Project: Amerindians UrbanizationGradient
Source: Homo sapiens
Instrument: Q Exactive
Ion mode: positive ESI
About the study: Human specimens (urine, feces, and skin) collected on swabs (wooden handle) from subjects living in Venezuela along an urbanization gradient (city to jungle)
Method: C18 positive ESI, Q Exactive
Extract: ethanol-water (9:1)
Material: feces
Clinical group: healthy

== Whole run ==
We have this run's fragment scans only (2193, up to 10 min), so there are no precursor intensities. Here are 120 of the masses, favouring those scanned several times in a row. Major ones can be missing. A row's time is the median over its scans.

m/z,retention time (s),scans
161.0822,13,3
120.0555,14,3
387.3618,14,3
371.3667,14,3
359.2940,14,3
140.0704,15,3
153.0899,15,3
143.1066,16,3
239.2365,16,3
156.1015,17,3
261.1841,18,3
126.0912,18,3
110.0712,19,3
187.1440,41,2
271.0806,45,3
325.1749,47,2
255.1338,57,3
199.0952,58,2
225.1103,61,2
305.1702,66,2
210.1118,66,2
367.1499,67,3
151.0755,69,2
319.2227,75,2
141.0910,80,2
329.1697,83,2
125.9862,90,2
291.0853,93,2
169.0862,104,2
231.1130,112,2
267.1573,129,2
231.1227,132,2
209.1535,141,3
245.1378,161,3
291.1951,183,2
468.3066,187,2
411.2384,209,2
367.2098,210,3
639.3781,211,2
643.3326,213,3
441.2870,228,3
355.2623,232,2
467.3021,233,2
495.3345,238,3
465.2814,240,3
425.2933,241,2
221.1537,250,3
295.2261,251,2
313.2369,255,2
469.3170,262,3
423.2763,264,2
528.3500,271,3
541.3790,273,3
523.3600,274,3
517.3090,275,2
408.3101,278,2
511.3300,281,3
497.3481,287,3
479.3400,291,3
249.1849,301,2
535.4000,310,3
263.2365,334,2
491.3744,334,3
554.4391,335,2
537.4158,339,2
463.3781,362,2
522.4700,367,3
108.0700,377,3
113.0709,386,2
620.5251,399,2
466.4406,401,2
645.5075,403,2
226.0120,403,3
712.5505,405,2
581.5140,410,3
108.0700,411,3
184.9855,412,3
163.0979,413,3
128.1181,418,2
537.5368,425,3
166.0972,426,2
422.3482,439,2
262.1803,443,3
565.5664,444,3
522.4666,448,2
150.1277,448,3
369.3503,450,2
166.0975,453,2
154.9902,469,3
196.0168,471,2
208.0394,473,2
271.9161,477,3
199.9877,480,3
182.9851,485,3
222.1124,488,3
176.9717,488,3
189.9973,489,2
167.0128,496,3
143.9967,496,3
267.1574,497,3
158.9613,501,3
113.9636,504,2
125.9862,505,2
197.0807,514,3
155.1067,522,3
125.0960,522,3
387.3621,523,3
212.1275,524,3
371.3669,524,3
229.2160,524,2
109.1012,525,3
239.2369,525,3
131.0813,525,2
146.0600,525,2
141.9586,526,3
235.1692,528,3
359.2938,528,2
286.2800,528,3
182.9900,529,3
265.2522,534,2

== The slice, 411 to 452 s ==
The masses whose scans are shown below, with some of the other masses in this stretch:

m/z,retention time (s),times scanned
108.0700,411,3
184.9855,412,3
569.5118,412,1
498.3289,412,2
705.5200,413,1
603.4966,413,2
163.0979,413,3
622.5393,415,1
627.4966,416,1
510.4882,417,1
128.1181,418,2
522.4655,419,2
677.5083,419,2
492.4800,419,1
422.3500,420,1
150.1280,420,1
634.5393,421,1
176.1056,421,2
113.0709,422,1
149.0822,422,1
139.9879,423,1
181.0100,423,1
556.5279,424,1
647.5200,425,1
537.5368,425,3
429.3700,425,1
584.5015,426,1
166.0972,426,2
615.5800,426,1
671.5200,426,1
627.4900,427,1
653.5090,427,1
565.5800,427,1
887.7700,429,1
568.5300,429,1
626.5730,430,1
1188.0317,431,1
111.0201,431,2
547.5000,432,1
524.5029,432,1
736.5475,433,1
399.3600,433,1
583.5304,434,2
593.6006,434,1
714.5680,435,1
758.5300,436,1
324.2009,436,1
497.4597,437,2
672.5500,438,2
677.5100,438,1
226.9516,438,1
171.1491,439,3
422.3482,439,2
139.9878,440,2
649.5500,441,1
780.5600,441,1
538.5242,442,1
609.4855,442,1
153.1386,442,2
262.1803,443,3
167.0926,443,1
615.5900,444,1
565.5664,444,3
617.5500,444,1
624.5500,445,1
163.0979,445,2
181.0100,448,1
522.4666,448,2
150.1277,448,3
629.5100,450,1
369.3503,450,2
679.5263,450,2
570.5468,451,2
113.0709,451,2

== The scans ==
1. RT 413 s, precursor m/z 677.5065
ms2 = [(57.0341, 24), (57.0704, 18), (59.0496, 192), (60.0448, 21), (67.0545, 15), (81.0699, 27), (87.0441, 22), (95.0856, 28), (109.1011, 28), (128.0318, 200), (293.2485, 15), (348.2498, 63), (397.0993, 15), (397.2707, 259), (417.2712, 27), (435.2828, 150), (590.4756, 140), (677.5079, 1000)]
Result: Likely formula C37H70N2O7 ([M+Na]+, ion C37H70N2NaO7+). A better scan would help confirm this.
Ranked candidates for C37H70N2O7 [M+Na]+: CC(C)CCCCCCCCCCCC(=O)OC(CCCCCCCCCCCC(C)C)CC(=O)NCC(=O)NC(CO)C(=O)O (0.24) | NAGlySer 15:0/17:0, CCCCCCCCCCCCCCC(=O)OC(CCCCCCCC)CCCCCCCC(=O)NCC(=O)NC(CO)C(=O)O (0.06) | CCCC(C)CCCCCCCCCC(CC(=O)NCC(=O)NC(CO)C(=O)O)OC(=O)CCCCCCCCCCCC(C)C (0.03) | other (0.67)
Annotated peaks: 677.5079 precursor | 435.2828 C22H40N2NaO5+ | 417.2712 C22H38N2NaO4+ | 397.2707 C21H37N2O5+ | 348.2498 C19H35NNaO3+ | 293.2485 C19H33O2+ | 128.0318 C3H7NNaO3+ | 109.1011 C8H13+ | 95.0856 C7H11+ | 87.0441 C4H7O2+ | 81.0699 C6H9+ | 67.0545 C5H7+ | 60.0448 C2H6NO+ | 59.0496 C3H7O+ | 57.0704 C4H9+ | 57.0341 C3H5O+

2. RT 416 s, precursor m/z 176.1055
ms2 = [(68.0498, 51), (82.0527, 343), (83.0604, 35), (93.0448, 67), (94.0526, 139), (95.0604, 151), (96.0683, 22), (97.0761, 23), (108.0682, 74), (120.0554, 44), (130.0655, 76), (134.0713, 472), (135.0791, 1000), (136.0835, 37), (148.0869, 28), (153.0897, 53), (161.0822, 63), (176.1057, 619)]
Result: Tentative composition C9H15NNaO+. This ion alone may not settle the call.
Annotated peaks: 176.1057 precursor | 135.0791 C7H12NaO+ (loss of C2H3N) | 68.0498 C4H6N+

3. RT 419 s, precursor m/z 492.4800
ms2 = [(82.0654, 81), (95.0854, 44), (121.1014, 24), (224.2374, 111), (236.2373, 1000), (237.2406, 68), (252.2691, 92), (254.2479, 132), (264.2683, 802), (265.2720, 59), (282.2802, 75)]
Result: Lipid: Cer 32:1;O2 (C32H63NO3, [M+H-H2O]+). Sum composition; the individual chains are not resolved.
Annotated peaks: 282.2802 C18H36NO+ | 264.2683 C18H34N+ | 254.2479 C16H32NO+ | 252.2691 C17H34N+ | 236.2373 C16H30N+ | 224.2374 C15H30N+ | 95.0854 C7H11+ | 82.0654 C5H8N+

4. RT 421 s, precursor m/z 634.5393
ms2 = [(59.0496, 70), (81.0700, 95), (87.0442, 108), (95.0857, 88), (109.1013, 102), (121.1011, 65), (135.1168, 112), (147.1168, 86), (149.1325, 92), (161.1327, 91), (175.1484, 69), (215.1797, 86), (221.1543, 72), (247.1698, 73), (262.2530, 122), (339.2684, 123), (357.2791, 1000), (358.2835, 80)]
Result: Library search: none. Formula: undetermined. Small ions: 161.1327 C12H17+, 149.1325 C11H17+, 147.1168 C11H15+, 109.1013 C8H13+, 95.0857 C7H11+, 87.0442 C4H7O2+, 81.0700 C6H9+, 59.0496 C3H7O+.

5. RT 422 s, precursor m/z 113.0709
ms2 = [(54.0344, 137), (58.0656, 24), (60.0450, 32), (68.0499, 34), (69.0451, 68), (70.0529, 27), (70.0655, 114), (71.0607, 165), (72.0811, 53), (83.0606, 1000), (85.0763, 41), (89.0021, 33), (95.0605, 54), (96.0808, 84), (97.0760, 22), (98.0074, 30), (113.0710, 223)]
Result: Likely formula C5H8N2O ([M+H]+, ion C5H9N2O+).
Annotated peaks: 113.0710 precursor | 95.0605 C5H7N2+ (loss of H2O) | 85.0763 C4H9N2+ (loss of CO) | 83.0606 C4H7N2+ (loss of CH2O) | 71.0607 C3H7N2+ (loss of C2H2O) | 70.0655 C4H8N+ (loss of HNCO) | 69.0451 C3H5N2+ (loss of C2H4O) | 54.0344 C3H4N+ (loss of C2H5NO)

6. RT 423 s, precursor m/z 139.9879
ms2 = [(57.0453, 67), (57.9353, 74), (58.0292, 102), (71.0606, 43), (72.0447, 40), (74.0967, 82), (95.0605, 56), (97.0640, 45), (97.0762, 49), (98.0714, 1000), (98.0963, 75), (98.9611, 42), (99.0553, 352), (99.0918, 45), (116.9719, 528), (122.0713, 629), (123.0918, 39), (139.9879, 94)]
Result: Likely inorganic or metal-containing ion. A better scan would help confirm this.

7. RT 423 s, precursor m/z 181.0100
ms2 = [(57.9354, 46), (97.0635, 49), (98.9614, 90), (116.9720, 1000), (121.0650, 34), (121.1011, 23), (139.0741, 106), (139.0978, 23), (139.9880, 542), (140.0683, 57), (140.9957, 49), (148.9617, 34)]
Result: Likely inorganic or metal-containing ion. A better scan would help confirm this.

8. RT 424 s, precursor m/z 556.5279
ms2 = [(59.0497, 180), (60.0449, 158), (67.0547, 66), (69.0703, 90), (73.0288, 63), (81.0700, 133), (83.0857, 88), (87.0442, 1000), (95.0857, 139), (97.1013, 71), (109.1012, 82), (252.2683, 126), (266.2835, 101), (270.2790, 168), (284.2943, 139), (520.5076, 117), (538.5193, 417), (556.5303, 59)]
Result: Likely formula C34H69NO4 ([M+H]+, ion C34H70NO4+).
Annotated peaks: 556.5303 precursor | 538.5193 C34H68NO3+ (loss of H2O) | 520.5076 C34H66NO2+ (loss of 2 H2O) | 284.2943 C18H38NO+ | 270.2790 C17H36NO+ | 266.2835 C18H36N+ | 252.2683 C17H34N+ | 109.1012 C8H13+ | 97.1013 C7H13+ | 95.0857 C7H11+ | 87.0442 C4H7O2+ | 83.0857 C6H11+ | 81.0700 C6H9+ | 73.0288 C3H5O2+ | 69.0703 C5H9+ | 67.0547 C5H7+ | 60.0449 C2H6NO+ | 59.0497 C3H7O+

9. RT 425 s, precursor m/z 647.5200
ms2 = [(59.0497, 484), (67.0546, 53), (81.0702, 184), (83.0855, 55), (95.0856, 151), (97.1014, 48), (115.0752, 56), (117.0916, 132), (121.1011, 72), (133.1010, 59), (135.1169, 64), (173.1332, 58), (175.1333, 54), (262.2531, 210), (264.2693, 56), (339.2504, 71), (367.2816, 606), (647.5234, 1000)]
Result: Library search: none. Ranked ion formulas (unconfirmed): C35H71N2O8+ 0.24. Small ions: 173.1332 C13H17+, 117.0916 C6H13O2+, 97.1014 C7H13+, 95.0856 C7H11+, 83.0855 C6H11+, 81.0702 C6H9+, 67.0546 C5H7+, 59.0497 C3H7O+.

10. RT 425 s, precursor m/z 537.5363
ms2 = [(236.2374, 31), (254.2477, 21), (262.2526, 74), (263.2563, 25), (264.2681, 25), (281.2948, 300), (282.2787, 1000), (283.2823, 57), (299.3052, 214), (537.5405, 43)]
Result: Likely N-[2-(hexadecanoylamino)ethyl]hexadecanamide, CCCCCCCCCCCCCCCC(=O)NCCNC(=O)CCCCCCCCCCCCCCC or a close isomer (C34H68N2O2, [M+H]+).
Annotated peaks: 537.5405 precursor | 299.3052 C18H39N2O+ | 282.2787 C18H36NO+ | 281.2948 C18H37N2+ | 262.2526 C18H32N+

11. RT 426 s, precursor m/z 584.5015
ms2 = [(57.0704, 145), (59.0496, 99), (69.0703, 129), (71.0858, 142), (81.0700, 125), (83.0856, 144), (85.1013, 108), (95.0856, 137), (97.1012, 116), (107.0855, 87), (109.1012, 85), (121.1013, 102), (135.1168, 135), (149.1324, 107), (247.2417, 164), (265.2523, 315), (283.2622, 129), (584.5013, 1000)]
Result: A weak lead: Cer 36:3;O2, C36H67NO3, [M+Na]+. This ion alone may not settle the call.
Annotated peaks: 584.5013 precursor | 283.2622 C18H35O2+ | 265.2523 C18H33O+ | 247.2417 C18H31+ | 149.1324 C11H17+ | 109.1012 C8H13+ | 107.0855 C8H11+ | 97.1012 C7H13+ | 95.0856 C7H11+ | 85.1013 C6H13+ | 83.0856 C6H11+ | 81.0700 C6H9+ | 71.0858 C5H11+ | 69.0703 C5H9+ | 59.0496 C3H7O+ | 57.0704 C4H9+

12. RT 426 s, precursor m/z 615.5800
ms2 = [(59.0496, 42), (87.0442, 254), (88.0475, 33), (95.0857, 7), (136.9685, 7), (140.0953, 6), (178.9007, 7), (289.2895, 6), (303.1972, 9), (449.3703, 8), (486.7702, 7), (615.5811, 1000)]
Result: Tentatively CCCCCCCCCCCCCCCCCC(=O)NCCNC(=O)CCCCCCCCCCCCCCCCC or a related isomer (C38H76N2O2, [M+Na]+). This ion alone may not settle the call.
Annotated peaks: 615.5811 precursor | 87.0442 C4H7O2+ | 59.0496 C3H7O+

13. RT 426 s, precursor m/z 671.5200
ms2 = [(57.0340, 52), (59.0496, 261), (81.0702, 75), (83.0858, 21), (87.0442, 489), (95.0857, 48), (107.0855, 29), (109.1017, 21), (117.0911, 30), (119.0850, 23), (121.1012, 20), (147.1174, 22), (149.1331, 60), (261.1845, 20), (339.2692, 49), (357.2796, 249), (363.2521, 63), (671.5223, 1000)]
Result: Tentative composition C40H72NaO6+. This ion alone may not settle the call.
Annotated peaks: 671.5223 precursor | 357.2796 C24H37O2+ | 339.2692 C24H35O+ | 149.1331 C11H17+ | 147.1174 C11H15+ | 119.0850 C9H11+ | 117.0911 C6H13O2+ | 109.1017 C8H13+ | 107.0855 C8H11+ | 95.0857 C7H11+ | 87.0442 C4H7O2+ | 83.0858 C6H11+ | 81.0702 C6H9+ | 59.0496 C3H7O+ | 57.0340 C3H5O+

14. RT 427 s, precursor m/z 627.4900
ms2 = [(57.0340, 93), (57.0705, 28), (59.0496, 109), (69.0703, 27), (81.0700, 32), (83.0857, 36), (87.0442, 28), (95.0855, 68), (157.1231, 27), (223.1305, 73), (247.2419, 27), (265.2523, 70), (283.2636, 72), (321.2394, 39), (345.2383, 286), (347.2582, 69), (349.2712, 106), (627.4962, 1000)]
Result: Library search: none. Formula: undetermined. Small ions: 157.1231 C9H17O2+, 95.0855 C7H11+, 87.0442 C4H7O2+, 83.0857 C6H11+, 81.0700 C6H9+, 69.0703 C5H9+, 59.0496 C3H7O+, 57.0705 C4H9+, 57.0340 C3H5O+.

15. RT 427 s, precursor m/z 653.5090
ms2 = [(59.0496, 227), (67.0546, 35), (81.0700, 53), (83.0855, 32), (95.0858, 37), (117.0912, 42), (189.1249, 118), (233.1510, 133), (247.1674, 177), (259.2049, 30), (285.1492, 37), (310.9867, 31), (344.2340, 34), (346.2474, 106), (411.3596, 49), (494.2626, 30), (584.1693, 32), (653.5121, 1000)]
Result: Tentative composition C40H70NaO5+. This ion alone may not settle the call.
Annotated peaks: 653.5121 precursor | 285.1492 C18H21O3+ | 247.1674 C14H24NaO2+ | 233.1510 C13H22NaO2+ | 189.1249 C11H18NaO+ | 117.0912 C6H13O2+ | 95.0858 C7H11+ | 83.0855 C6H11+ | 81.0700 C6H9+ | 67.0546 C5H7+ | 59.0496 C3H7O+

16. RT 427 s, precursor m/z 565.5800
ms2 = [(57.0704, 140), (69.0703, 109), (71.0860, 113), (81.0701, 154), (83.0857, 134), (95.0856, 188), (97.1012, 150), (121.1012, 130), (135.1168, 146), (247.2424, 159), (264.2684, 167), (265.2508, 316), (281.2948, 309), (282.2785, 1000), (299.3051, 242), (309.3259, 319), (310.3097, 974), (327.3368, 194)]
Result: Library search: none. Formula: undetermined. Small ions: 97.1012 C7H13+, 95.0856 C7H11+, 83.0857 C6H11+, 81.0701 C6H9+, 71.0860 C5H11+, 69.0703 C5H9+, 57.0704 C4H9+.

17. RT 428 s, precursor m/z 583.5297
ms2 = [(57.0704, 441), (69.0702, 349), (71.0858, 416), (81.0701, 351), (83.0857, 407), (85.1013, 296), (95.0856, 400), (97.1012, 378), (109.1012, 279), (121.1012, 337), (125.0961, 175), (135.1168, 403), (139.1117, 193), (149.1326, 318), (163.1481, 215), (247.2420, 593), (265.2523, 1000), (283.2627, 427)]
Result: Likely formula C36H70O5 ([M+H]+, ion C36H71O5+).
Ranked candidates for C36H70O5 [M+H]+: 12-(12-hydroxyoctadecanoyloxy)octadecanoic acid, CCCCCCC(O)CCCCCCCCCCC(=O)OC(CCCCCC)CCCCCCCCCCC(=O)O (0.21) | 12-(7-hydroxyoctadecanoyloxy)octadecanoic acid, CCCCCCCCCCCC(O)CCCCCC(=O)OC(CCCCCC)CCCCCCCCCCC(=O)O (0.05) | 8-hydroxyoctadecanoyl 8-hydroxyoctadecanoate, CCCCCCCCCCC(O)CCCCCCC(=O)OC(=O)CCCCCCC(O)CCCCCCCCCC (0.04) | 12-hydroxyoctadecanoyl 12-hydroxyoctadecanoate, CCCCCCC(O)CCCCCCCCCCC(=O)OC(=O)CCCCCCCCCCC(O)CCCCCC (0.03) | 4-hydroxyoctadecanoyl 4-hydroxyoctadecanoate, CCCCCCCCCCCCCCC(O)CCC(=O)OC(=O)CCC(O)CCCCCCCCCCCCCC (0.03) | other (0.64)
Annotated peaks: 283.2627 C18H35O2+ | 265.2523 C18H33O+ | 247.2420 C18H31+ | 163.1481 C12H19+ | 149.1326 C11H17+ | 139.1117 C9H15O+ | 125.0961 C8H13O+ | 109.1012 C8H13+ | 97.1012 C7H13+ | 95.0856 C7H11+ | 85.1013 C6H13+ | 83.0857 C6H11+ | 81.0701 C6H9+ | 71.0858 C5H11+ | 69.0702 C5H9+ | 57.0704 C4H9+

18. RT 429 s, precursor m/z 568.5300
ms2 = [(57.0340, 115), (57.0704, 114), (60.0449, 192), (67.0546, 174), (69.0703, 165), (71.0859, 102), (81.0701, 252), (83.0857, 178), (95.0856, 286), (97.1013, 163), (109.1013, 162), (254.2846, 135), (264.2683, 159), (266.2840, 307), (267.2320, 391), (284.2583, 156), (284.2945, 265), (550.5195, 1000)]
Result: A weak lead: Cer 35:1;O3, C35H69NO4, [M+H]+.
Annotated peaks: 550.5195 C35H68NO3+ (loss of H2O) | 284.2945 C18H38NO+ | 284.2583 C17H34NO2+ | 267.2320 C17H31O2+ | 266.2840 C18H36N+ | 264.2683 C18H34N+ | 254.2846 C17H36N+ | 109.1013 C8H13+ | 97.1013 C7H13+ | 95.0856 C7H11+ | 83.0857 C6H11+ | 81.0701 C6H9+ | 71.0859 C5H11+ | 69.0703 C5H9+ | 67.0546 C5H7+ | 60.0449 C2H6NO+ | 57.0704 C4H9+ | 57.0340 C3H5O+

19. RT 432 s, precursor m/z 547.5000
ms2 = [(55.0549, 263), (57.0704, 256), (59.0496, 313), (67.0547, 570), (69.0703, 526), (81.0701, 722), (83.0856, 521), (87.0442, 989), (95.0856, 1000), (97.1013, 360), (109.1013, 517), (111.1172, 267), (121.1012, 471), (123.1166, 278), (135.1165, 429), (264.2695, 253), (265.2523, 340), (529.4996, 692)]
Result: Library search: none. Formula: undetermined. Small ions: 123.1166 C9H15+, 111.1172 C8H15+, 109.1013 C8H13+, 97.1013 C7H13+, 95.0856 C7H11+, 87.0442 C4H7O2+, 83.0856 C6H11+, 81.0701 C6H9+, 69.0703 C5H9+, 67.0547 C5H7+, 59.0496 C3H7O+, 57.0704 C4H9+, 55.0549 C4H7+.

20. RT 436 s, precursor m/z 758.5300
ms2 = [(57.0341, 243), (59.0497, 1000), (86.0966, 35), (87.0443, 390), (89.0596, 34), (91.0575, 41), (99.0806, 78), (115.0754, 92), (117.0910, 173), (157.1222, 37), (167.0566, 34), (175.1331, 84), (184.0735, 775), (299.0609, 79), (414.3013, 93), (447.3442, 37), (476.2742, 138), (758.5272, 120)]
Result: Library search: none. Ranked ion formulas (unconfirmed): C41H77NO9P+ 0.27. Small ions: 87.0443 C4H7O2+, 59.0497 C3H7O+, 57.0341 C3H5O+.

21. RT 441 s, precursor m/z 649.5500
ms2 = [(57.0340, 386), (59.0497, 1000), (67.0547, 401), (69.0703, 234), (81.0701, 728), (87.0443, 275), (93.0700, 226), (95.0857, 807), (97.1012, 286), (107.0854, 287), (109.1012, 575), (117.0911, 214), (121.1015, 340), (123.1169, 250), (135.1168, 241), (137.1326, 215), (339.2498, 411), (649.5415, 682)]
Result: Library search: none. Formula: undetermined. Small ions: 137.1326 C10H17+, 123.1169 C9H15+, 109.1012 C8H13+, 107.0854 C8H11+, 97.1012 C7H13+, 95.0857 C7H11+, 93.0700 C7H9+, 87.0443 C4H7O2+, 81.0701 C6H9+, 69.0703 C5H9+, 67.0547 C5H7+, 59.0497 C3H7O+, 57.0340 C3H5O+.

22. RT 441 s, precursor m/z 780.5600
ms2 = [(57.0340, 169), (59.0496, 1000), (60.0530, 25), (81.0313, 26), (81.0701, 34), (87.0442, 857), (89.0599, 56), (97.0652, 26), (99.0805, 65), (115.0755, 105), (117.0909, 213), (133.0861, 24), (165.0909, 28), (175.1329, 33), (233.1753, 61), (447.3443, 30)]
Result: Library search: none. Formula: undetermined. Small ions: 89.0599 C4H9O2+, 87.0442 C4H7O2+, 59.0496 C3H7O+, 57.0340 C3H5O+.

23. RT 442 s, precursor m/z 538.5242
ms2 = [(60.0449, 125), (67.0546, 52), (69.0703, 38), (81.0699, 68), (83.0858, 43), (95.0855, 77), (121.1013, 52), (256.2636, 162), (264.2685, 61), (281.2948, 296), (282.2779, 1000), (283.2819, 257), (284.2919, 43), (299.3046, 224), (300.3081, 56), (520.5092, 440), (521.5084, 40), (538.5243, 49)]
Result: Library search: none. Formula: undetermined. Small ions: 95.0855 C7H11+, 81.0699 C6H9+, 67.0546 C5H7+, 60.0449 C2H6NO+.

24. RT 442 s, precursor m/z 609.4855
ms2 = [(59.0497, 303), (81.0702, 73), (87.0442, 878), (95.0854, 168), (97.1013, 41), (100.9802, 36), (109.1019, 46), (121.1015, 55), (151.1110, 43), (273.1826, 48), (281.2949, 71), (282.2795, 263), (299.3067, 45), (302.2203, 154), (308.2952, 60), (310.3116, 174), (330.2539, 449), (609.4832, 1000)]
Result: Tentative composition C38H66NaO4+. This ion alone may not settle the call.
Annotated peaks: 609.4832 precursor | 273.1826 C16H26NaO2+ | 151.1110 C10H15O+ | 109.1019 C8H13+ | 97.1013 C7H13+ | 95.0854 C7H11+ | 87.0442 C4H7O2+ | 81.0702 C6H9+ | 59.0497 C3H7O+

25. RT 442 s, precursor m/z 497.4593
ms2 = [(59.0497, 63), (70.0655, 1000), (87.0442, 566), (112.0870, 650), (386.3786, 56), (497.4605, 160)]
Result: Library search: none. Formula: undetermined. Small ions: 87.0442 C4H7O2+, 70.0655 C4H8N+, 59.0497 C3H7O+. Possible markers: 70.0655 (proline immonium).

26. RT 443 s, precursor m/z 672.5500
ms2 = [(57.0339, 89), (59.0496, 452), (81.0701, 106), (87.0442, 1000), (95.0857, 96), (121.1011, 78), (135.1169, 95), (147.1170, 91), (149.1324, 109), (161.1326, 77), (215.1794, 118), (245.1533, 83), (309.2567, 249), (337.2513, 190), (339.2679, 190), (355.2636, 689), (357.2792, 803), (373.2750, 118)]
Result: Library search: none. Ranked ion formulas (unconfirmed): C37H74N3O7+ 0.15. Small ions: 161.1326 C12H17+, 149.1324 C11H17+, 147.1170 C11H15+, 95.0857 C7H11+, 87.0442 C4H7O2+, 81.0701 C6H9+, 59.0496 C3H7O+, 57.0339 C3H5O+.

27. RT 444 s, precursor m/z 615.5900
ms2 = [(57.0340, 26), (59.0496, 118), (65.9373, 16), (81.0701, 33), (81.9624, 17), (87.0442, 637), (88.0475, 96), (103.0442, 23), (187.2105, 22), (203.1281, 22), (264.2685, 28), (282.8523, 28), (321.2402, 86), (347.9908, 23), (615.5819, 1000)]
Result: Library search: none. Ranked ion formulas (unconfirmed): C38H79O5+ 0.50. Top candidate: [M+H]+ of C38H78O5. Under C38H79O5+: peaks explained: 87.0442 C4H7O2+, 81.0701 C6H9+, 59.0496 C3H7O+, 57.0340 C3H5O+.

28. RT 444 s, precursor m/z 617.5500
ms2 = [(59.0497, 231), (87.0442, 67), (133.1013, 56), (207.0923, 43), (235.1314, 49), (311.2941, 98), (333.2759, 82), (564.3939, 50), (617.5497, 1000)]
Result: Tentative composition C38H74NaO4+. This ion alone may not settle the call.
Annotated peaks: 617.5497 precursor | 333.2759 C20H38NaO2+ | 311.2941 C20H39O2+ | 87.0442 C4H7O2+ | 59.0497 C3H7O+

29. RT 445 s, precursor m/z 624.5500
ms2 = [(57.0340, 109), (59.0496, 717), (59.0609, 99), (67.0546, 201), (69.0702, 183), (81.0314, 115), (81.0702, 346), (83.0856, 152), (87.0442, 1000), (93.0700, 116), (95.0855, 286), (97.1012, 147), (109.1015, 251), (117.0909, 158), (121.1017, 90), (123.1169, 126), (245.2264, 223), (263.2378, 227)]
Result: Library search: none. Formula: undetermined. Small ions: 123.1169 C9H15+, 109.1015 C8H13+, 97.1012 C7H13+, 95.0855 C7H11+, 93.0700 C7H9+, 87.0442 C4H7O2+, 83.0856 C6H11+, 81.0702 C6H9+, 69.0702 C5H9+, 67.0546 C5H7+, 59.0609 C2H7N2+, 59.0496 C3H7O+, 57.0340 C3H5O+.

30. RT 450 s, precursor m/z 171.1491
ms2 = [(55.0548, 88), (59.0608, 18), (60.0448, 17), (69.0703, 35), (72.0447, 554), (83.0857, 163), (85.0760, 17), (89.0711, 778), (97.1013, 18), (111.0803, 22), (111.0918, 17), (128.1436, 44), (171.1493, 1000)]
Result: Likely formula C9H18N2O ([M+H]+, ion C9H19N2O+).
Ranked candidates for C9H18N2O [M+H]+: 3-Cyclohexyl-1,1-dimethylurea, CN(C)C(=O)NC1CCCCC1 (0.28) | other (0.72)
Annotated peaks: 171.1493 precursor | 128.1436 C8H18N+ (loss of HNCO) | 89.0711 C3H9N2O+ (loss of C6H10) | 83.0857 C6H11+ (loss of C3H8N2O) | 72.0447 C3H6NO+ (loss of C6H13N) | 69.0703 C5H9+ | 55.0548 C4H7+

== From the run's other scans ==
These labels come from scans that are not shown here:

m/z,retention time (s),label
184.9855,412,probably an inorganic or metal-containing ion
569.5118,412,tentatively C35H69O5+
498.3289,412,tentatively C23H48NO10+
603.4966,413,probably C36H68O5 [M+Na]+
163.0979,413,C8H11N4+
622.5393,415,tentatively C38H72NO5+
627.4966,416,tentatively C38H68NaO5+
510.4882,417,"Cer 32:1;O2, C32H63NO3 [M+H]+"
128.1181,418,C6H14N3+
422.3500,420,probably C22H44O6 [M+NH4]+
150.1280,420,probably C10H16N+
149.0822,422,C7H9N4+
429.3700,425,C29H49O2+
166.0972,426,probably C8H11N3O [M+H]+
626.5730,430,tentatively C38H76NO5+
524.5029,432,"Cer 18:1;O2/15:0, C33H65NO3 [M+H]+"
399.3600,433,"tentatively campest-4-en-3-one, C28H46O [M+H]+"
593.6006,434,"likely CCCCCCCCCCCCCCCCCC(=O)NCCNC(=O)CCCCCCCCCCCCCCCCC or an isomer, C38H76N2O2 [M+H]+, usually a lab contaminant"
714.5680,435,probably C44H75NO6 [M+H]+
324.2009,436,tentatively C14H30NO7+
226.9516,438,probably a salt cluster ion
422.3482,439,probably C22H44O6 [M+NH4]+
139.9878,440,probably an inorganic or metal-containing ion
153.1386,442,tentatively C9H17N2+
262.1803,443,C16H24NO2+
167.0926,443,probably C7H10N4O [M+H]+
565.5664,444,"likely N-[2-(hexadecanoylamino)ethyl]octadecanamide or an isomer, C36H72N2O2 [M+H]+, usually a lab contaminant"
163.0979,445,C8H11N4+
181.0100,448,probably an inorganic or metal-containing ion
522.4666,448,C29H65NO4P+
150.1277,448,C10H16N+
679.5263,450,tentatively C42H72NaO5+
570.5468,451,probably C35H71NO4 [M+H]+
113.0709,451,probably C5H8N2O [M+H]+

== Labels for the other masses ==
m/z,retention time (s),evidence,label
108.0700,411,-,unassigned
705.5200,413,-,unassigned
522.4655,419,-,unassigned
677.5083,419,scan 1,probably C37H70N2O7 [M+Na]+
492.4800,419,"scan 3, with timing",probably [M+H-H2O]+ of the molecule that gives 510.4882 (Cer 32:1;O2)
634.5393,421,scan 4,unassigned
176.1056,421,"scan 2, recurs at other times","tentatively C9H15NNaO+ (perhaps background, or a peak's tail)"
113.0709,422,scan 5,probably C5H8N2O [M+H]+
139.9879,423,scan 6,probably an inorganic or metal-containing ion
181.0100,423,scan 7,probably an inorganic or metal-containing ion
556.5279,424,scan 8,probably C34H69NO4 [M+H]+
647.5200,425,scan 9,unassigned
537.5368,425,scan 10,"likely N-[2-(hexadecanoylamino)ethyl]hexadecanamide or an isomer, C34H68N2O2 [M+H]+, usually a lab contaminant"
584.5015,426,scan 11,"tentatively Cer 36:3;O2, C36H67NO3 [M+Na]+"
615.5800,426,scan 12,"tentatively CCCCCCCCCCCCCCCCCC(=O)NCCNC(=O)CCCCCCCCCCCCCCCCC or an isomer, C38H76N2O2 [M+Na]+, usually a lab contaminant"
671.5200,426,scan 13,tentatively C40H72NaO6+
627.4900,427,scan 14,unassigned
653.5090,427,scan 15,tentatively C40H70NaO5+
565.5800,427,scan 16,unassigned
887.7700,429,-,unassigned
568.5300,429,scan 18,"tentatively Cer 35:1;O3, C35H69NO4 [M+H]+"
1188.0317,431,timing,probably [2M+Na]+ of the molecule that gives 583.5304 (C36H70O5)
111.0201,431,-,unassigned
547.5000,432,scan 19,unassigned
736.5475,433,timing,probably [M+Na]+ of the molecule that gives 714.5680 (C44H75NO6)
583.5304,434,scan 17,probably C36H70O5 [M+H]+
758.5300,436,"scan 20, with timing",probably [M+2Na-H]+ of the molecule that gives 714.5680 (C44H75NO6)
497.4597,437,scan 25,unassigned
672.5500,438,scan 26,unassigned
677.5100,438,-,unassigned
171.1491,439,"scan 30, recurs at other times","probably C9H18N2O [M+H]+ (perhaps background, or a peak's tail)"
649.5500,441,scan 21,unassigned
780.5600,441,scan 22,unassigned
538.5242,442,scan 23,unassigned
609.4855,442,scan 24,tentatively C38H66NaO4+
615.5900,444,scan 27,unassigned
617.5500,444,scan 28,tentatively C38H74NaO4+
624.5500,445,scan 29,unassigned
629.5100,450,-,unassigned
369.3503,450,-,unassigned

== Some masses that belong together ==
- At 417 s, 2 masses probably come from one molecule, Cer 32:1;O2 (C32H63NO3): 510.4882 [M+H]+ and 492.4800 [M+H-H2O]+.
- At 434 s, 2 masses probably come from one molecule, C36H70O5: 583.5304 [M+H]+ and 1188.0317 [2M+Na]+.
- At 435 s, 3 masses probably come from one molecule, C44H75NO6: 714.5680 [M+H]+, 736.5475 [M+Na]+ and 758.5300 [M+2Na-H]+.